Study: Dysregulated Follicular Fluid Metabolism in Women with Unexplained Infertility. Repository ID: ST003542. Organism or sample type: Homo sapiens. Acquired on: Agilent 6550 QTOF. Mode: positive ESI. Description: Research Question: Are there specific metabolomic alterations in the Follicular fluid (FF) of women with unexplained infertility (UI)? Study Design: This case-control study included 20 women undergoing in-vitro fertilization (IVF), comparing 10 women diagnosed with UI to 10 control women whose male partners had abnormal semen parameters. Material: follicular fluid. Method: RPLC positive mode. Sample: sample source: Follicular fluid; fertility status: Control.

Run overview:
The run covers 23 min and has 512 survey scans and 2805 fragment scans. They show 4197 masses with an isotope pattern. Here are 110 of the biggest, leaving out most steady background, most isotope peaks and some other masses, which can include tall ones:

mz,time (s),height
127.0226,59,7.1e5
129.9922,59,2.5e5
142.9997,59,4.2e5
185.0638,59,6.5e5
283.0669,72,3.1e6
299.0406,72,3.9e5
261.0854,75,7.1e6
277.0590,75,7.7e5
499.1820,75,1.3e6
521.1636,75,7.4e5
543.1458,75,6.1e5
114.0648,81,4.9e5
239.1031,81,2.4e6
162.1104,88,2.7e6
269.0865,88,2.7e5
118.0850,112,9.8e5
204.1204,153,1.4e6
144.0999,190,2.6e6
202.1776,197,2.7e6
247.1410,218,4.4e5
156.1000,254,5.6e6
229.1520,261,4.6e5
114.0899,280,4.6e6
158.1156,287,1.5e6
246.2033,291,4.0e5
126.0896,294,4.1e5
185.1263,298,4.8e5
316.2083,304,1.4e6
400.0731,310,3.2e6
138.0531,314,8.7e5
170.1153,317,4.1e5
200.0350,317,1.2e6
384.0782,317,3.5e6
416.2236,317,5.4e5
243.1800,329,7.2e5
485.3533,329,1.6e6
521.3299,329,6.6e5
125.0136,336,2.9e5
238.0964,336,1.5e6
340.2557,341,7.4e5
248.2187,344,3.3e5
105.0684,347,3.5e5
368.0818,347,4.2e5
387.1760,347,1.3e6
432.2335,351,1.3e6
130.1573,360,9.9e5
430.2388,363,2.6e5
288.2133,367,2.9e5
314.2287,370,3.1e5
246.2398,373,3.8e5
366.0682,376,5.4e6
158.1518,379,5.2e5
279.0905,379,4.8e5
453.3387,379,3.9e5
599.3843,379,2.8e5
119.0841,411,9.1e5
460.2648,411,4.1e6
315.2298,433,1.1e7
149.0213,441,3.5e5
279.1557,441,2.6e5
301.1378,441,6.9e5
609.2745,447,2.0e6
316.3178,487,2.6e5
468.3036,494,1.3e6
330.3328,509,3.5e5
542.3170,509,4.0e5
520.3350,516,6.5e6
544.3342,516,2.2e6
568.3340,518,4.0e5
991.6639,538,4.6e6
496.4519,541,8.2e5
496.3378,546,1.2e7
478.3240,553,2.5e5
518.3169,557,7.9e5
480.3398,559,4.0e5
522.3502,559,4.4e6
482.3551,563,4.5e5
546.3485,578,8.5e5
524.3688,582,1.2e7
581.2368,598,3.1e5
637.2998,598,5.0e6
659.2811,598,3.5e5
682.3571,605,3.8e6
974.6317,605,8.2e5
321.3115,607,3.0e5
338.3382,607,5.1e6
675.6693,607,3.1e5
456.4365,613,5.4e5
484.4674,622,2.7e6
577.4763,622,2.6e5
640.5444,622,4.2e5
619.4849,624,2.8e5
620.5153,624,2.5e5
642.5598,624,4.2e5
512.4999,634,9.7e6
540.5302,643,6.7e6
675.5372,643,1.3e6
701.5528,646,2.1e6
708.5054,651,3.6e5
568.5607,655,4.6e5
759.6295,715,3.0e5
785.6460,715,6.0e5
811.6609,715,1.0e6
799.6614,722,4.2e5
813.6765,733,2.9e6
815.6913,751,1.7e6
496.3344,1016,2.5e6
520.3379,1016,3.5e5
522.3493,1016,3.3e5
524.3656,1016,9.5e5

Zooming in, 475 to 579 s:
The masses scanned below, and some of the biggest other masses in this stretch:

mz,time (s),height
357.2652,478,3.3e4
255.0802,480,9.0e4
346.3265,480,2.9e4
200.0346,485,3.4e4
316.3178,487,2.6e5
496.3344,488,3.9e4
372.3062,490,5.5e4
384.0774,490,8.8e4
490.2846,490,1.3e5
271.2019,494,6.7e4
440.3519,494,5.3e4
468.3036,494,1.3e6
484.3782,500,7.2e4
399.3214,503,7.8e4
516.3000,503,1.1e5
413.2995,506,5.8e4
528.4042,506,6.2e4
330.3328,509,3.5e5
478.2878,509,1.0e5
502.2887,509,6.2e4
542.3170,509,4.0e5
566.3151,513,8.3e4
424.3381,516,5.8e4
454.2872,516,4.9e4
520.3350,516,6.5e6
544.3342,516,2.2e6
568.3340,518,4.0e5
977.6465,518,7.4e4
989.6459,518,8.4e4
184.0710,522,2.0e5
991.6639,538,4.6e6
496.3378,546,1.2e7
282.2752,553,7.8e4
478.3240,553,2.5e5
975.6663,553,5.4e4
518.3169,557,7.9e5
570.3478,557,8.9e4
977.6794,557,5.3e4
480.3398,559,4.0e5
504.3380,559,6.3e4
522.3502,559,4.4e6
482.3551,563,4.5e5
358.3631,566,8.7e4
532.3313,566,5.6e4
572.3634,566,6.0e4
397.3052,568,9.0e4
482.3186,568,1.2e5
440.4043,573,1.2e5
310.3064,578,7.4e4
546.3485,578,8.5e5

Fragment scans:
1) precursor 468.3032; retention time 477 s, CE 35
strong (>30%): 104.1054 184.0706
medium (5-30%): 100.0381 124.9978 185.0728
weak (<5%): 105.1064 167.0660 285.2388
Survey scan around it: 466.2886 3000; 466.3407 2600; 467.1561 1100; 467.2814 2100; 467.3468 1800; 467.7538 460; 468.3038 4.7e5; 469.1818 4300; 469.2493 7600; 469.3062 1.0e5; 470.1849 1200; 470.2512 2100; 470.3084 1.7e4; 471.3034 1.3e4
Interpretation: LPC 14:0, C22H46NO7P, [M+H]+; lysophosphatidylcholine by its class-specific fragments.
Assigned peaks: 100.0381 = C4H6NO2+ | 104.1054 = C5H14NO+ | 124.9978 = C2H6O4P+

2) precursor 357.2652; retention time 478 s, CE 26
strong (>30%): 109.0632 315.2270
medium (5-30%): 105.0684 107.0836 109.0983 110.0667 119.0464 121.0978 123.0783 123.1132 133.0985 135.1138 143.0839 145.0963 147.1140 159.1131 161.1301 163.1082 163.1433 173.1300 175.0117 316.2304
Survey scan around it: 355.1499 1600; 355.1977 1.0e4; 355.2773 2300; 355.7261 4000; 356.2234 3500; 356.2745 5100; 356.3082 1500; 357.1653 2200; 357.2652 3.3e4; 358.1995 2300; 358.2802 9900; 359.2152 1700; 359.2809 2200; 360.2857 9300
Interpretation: Small ions: 143.0839 C11H11+, 105.0684 C8H9+.

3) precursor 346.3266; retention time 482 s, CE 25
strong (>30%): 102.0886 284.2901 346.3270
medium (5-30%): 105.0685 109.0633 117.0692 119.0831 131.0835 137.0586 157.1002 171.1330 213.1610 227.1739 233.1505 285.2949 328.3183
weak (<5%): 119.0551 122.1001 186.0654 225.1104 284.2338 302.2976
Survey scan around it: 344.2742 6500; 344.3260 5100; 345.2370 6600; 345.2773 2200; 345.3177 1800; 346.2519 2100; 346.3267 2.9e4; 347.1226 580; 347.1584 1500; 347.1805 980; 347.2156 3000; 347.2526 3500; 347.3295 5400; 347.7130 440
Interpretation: Small ions: 117.0692 C9H9+, 105.0685 C8H9+.

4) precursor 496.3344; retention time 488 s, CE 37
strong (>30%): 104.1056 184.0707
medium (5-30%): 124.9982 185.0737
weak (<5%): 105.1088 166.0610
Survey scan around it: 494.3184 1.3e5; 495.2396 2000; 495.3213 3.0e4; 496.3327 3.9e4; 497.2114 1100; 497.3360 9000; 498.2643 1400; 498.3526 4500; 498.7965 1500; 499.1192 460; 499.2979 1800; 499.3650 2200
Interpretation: [M+H]+ of LPC 16:0, C24H50NO7P (rule-based lipid annotation).
Assigned peaks: 104.1056 = C5H14NO+ | 124.9982 = C2H6O4P+ | 184.0707 = C5H15NO4P+

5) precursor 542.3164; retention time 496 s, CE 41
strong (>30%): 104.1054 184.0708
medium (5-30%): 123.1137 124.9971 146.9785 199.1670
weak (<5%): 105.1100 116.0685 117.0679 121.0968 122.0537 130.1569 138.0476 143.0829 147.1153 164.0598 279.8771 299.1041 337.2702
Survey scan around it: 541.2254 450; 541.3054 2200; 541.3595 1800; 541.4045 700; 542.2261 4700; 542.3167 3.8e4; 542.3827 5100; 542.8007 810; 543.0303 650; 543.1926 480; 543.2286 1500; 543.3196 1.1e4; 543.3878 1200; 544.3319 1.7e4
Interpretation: Ion formula C26H50NNaO7P+; adduct and structure open. Confidence 0.91.
Assigned peaks: 104.1054 = C5H14NO+ | 199.1670 = C12H23O2+

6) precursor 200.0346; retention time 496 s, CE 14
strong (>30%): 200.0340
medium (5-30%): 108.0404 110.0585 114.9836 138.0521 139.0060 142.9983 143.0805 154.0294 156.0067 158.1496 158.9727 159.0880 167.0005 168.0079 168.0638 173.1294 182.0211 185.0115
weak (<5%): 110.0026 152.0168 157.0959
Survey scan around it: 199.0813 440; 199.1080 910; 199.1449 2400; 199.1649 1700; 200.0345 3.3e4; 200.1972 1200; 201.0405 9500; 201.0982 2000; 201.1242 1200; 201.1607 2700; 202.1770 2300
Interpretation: Neutral losses: CH4O to 168.0079, CH2O2 to 154.0294.

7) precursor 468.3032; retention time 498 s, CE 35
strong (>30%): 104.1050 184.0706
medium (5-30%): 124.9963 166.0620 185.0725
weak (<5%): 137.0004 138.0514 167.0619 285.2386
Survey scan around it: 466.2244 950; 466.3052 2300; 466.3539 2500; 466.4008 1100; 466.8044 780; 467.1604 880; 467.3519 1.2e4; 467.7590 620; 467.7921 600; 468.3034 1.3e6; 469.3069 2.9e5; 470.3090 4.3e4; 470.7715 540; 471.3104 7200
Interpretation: Level 3: LPC 14:0 | C22H46NO7P | [M+H]+.
Assigned peaks: 166.0620 = C5H13NO3P+

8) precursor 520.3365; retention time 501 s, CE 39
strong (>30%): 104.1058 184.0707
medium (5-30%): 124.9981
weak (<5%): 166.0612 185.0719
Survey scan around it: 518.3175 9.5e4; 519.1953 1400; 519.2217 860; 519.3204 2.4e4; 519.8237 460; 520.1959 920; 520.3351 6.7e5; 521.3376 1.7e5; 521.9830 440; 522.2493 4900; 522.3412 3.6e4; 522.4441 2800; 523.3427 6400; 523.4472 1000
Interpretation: [M+H]+ of LPC 18:2, C26H50NO7P (rule-based lipid annotation).
Assigned peaks: 104.1058 = C5H14NO+ | 124.9981 = C2H6O4P+

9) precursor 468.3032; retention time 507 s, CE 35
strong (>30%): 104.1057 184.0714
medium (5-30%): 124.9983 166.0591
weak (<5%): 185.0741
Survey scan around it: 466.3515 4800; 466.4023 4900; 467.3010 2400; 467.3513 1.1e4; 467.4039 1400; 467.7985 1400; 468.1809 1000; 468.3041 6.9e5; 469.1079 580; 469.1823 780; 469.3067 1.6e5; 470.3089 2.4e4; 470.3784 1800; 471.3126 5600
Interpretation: LPC 14:0, C22H46NO7P, [M+H]+; lysophosphatidylcholine by its class-specific fragments.
Assigned peaks: 104.1057 = C5H14NO+ | 124.9983 = C2H6O4P+ | 184.0714 = C5H15NO4P+

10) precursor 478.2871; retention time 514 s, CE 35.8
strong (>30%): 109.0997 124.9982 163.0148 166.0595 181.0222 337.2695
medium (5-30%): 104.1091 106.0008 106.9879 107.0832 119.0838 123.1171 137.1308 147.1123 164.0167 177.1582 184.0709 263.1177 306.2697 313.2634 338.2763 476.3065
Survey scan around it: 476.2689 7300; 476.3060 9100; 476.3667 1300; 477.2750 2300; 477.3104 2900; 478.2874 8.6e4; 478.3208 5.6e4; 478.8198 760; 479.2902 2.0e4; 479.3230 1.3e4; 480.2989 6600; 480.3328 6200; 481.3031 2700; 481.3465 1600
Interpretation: The ion is best explained as C23H45NO7P+.
Assigned peaks: 106.9879 = C2H4O3P+ | 109.0997 = C8H13+ | 119.0838 = C9H11+ | 124.9982 = C2H6O4P+ | 137.1308 = C10H17+ | 163.0148 = C5H8O4P+ | 184.0709 = C5H15NO4P+ | 337.2695 = C21H37O3+

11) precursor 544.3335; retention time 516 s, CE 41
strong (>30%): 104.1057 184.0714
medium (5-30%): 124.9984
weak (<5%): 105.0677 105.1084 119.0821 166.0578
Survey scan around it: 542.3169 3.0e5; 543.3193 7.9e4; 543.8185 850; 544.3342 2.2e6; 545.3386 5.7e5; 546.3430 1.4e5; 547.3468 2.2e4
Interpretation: Level 3: LPC 20:4 | C28H50NO7P | [M+H]+.
Assigned peaks: 104.1057 = C5H14NO+ | 124.9984 = C2H6O4P+ | 184.0714 = C5H15NO4P+

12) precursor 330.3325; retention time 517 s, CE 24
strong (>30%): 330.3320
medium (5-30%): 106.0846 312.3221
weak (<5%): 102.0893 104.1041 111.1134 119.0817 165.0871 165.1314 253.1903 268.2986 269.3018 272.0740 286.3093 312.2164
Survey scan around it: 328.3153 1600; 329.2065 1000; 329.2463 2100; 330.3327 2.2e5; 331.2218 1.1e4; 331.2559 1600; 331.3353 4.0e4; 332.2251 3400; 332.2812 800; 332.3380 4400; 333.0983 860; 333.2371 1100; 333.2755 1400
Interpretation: Ion formula C20H44NO2+; adduct and structure open. Confidence 1.00.
Assigned peaks: 268.2986 = C18H38N+ | 286.3093 = C18H40NO+ | 312.3221 = C20H42NO+ | 330.3320 = precursor

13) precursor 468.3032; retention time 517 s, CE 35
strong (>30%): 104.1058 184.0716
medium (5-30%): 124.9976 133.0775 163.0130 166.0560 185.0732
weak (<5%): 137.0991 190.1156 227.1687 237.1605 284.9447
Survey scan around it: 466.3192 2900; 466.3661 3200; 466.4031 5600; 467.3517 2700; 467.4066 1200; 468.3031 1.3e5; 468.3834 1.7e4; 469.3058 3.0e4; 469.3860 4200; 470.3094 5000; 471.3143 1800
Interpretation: Fragments are those of a lysophosphatidylcholine. Mass fits LPC 14:0, C22H46NO7P, as [M+H]+.
Assigned peaks: 104.1058 = C5H14NO+ | 184.0716 = C5H15NO4P+

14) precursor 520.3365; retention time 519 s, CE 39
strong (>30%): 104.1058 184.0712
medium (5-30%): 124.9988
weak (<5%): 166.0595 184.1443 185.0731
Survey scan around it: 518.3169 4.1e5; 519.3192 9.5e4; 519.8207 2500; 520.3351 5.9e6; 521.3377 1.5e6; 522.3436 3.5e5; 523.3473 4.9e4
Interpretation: Level 3: LPC 18:2 | C26H50NO7P | [M+H]+.
Assigned peaks: 104.1058 = C5H14NO+ | 124.9988 = C2H6O4P+ | 184.0712 = C5H15NO4P+

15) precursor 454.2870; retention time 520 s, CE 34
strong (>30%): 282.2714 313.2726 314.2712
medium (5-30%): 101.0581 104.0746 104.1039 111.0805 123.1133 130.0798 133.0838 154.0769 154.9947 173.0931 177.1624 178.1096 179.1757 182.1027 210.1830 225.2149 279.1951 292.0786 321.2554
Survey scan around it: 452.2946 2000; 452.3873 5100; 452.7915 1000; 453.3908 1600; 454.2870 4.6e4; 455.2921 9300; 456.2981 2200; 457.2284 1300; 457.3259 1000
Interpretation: Fragments are those of a lysophosphatidylethanolamine. Mass fits LPE 16:0, C21H44NO7P, as [M+H]+.
Assigned peaks: 101.0581 = C5H9O2+ | 111.0805 = C7H11O+ | 177.1624 = C13H21+ | 210.1830 = C13H24NO+ | 313.2726 = C19H37O3+

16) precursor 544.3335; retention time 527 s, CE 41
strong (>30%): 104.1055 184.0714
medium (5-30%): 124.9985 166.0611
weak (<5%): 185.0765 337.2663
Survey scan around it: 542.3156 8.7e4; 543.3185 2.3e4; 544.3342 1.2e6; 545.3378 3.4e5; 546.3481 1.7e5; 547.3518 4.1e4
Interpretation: Fragments are those of a lysophosphatidylcholine. Mass fits LPC 20:4, C28H50NO7P, as [M+H]+.
Assigned peaks: 104.1055 = C5H14NO+ | 124.9985 = C2H6O4P+ | 166.0611 = C5H13NO3P+ | 184.0714 = C5H15NO4P+

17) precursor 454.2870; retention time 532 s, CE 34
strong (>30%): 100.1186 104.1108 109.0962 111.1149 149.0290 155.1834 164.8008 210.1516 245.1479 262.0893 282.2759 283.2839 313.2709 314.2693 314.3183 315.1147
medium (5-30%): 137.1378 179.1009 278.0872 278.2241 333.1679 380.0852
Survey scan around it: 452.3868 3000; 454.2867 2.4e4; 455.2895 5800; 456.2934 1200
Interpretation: Level 3: LPE 16:0 | C21H44NO7P | [M+H]+.
Assigned peaks: 111.1149 = C8H15+ | 282.2759 = C18H36NO+ | 313.2709 = C19H37O3+

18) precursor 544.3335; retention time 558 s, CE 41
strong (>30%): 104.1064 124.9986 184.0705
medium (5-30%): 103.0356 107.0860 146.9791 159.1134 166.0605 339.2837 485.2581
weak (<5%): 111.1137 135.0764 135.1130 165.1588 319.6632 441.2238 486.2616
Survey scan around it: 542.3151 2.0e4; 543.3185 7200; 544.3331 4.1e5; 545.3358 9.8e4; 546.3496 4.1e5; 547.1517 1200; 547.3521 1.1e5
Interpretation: Probably LPC 18:1, C26H52NO7P, as [M+Na]+. This ion alone may not settle the call. Confidence 0.85.
Assigned peaks: 104.1064 = C5H14NO+ | 339.2837 = C19H40NaO3+ | 485.2581 = C23H43NaO7P+

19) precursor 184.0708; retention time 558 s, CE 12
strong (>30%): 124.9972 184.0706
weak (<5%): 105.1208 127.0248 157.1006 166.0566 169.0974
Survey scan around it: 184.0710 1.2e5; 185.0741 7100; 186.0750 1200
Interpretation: Ion formula C5H15NO4P+; adduct and structure open. A better scan would help confirm this.

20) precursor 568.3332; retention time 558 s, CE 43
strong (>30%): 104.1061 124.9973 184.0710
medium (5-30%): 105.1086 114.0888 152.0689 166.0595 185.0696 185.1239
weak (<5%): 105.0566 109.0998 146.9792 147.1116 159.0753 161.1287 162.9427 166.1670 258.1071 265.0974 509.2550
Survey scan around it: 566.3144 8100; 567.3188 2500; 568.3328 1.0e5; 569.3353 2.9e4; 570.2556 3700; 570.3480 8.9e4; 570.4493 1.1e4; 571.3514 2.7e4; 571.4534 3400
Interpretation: Likely formula C30H50NO7P ([M+H]+, ion C30H51NO7P+). Confidence 0.82.
Assigned peaks: 104.1061 = C5H14NO+ | 152.0689 = C8H10NO2+ | 184.0710 = C5H15NO4P+

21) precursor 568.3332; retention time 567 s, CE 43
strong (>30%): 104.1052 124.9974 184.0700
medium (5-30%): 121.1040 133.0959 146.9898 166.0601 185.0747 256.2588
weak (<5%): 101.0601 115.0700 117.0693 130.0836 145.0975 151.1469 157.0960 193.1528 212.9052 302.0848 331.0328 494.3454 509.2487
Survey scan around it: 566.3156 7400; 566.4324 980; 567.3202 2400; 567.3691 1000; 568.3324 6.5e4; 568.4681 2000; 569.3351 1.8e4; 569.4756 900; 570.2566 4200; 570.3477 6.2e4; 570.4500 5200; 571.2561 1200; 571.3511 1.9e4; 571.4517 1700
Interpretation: Ion formula C30H51NO7P+; adduct and structure open. A better scan would help confirm this.

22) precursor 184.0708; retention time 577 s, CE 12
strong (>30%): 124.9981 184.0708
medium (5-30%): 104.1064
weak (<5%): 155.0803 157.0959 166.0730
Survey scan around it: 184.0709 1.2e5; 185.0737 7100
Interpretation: Tentative composition C5H15NO4P+. Possibly formed in the source. Confidence 0.72.
Assigned peaks: 104.1064 = C5H14NO+ | 124.9981 = C2H6O4P+ | 184.0708 = precursor

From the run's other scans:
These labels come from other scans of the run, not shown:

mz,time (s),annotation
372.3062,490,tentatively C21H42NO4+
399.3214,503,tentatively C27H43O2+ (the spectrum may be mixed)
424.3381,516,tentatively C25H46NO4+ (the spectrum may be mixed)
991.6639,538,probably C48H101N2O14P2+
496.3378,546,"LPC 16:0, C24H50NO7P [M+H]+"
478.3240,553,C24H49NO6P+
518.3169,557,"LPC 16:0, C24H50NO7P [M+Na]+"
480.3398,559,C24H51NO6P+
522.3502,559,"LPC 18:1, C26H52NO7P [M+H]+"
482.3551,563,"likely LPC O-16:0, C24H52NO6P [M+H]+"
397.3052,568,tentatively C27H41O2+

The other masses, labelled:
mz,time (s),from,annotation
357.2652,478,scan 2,not assigned
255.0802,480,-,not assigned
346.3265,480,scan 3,not assigned
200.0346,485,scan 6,not assigned
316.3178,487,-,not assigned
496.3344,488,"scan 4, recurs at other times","LPC 16:0, C24H50NO7P [M+H]+ (perhaps background, or a peak's tail)"
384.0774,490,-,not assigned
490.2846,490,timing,probably [M+Na]+ of the molecule that gives 468.3036 (LPC 14:0)
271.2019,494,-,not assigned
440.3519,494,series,"probably a PEG-type polymer or detergent, one of a series with steps of C2H4O"
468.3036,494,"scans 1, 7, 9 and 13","LPC 14:0, C22H46NO7P [M+H]+"
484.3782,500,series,"probably a PEG-type polymer or detergent, one of a series with steps of C2H4O"
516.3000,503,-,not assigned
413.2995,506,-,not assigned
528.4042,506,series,"probably a PEG-type polymer or detergent, one of a series with steps of C2H4O"
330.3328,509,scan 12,C20H44NO2+
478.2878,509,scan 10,C23H45NO7P+
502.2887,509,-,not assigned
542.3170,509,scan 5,C26H50NNaO7P+
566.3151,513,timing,probably [M+Na]+ of the molecule that gives 544.3342 (LPC 20:4)
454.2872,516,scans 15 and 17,"LPE 16:0, C21H44NO7P [M+H]+"
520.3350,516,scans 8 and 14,"LPC 18:2, C26H50NO7P [M+H]+"
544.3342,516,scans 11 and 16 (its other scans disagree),"LPC 20:4, C28H50NO7P [M+H]+"
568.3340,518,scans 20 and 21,probably C30H50NO7P [M+H]+
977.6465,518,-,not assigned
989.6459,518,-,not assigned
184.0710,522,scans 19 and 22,probably C5H15NO4P+
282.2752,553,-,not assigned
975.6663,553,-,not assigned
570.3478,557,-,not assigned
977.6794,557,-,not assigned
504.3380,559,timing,probably [M+Na]+ of the molecule that gives 482.3551 (likely LPC O-16:0)
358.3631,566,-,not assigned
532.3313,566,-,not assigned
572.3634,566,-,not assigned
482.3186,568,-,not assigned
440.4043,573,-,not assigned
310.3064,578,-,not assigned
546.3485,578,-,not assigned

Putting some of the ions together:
- At 494 s, 2 masses probably come from one molecule, LPC 14:0 (C22H46NO7P): 468.3036 [M+H]+ and 490.2846 [M+Na]+.
- At 516 s, 2 masses probably come from one molecule, LPC 20:4 (C28H50NO7P): 544.3342 [M+H]+ and 566.3151 [M+Na]+.
- At 563 s, 2 masses probably come from one molecule, likely LPC O-16:0 (C24H52NO6P): 482.3551 [M+H]+ and 504.3380 [M+Na]+.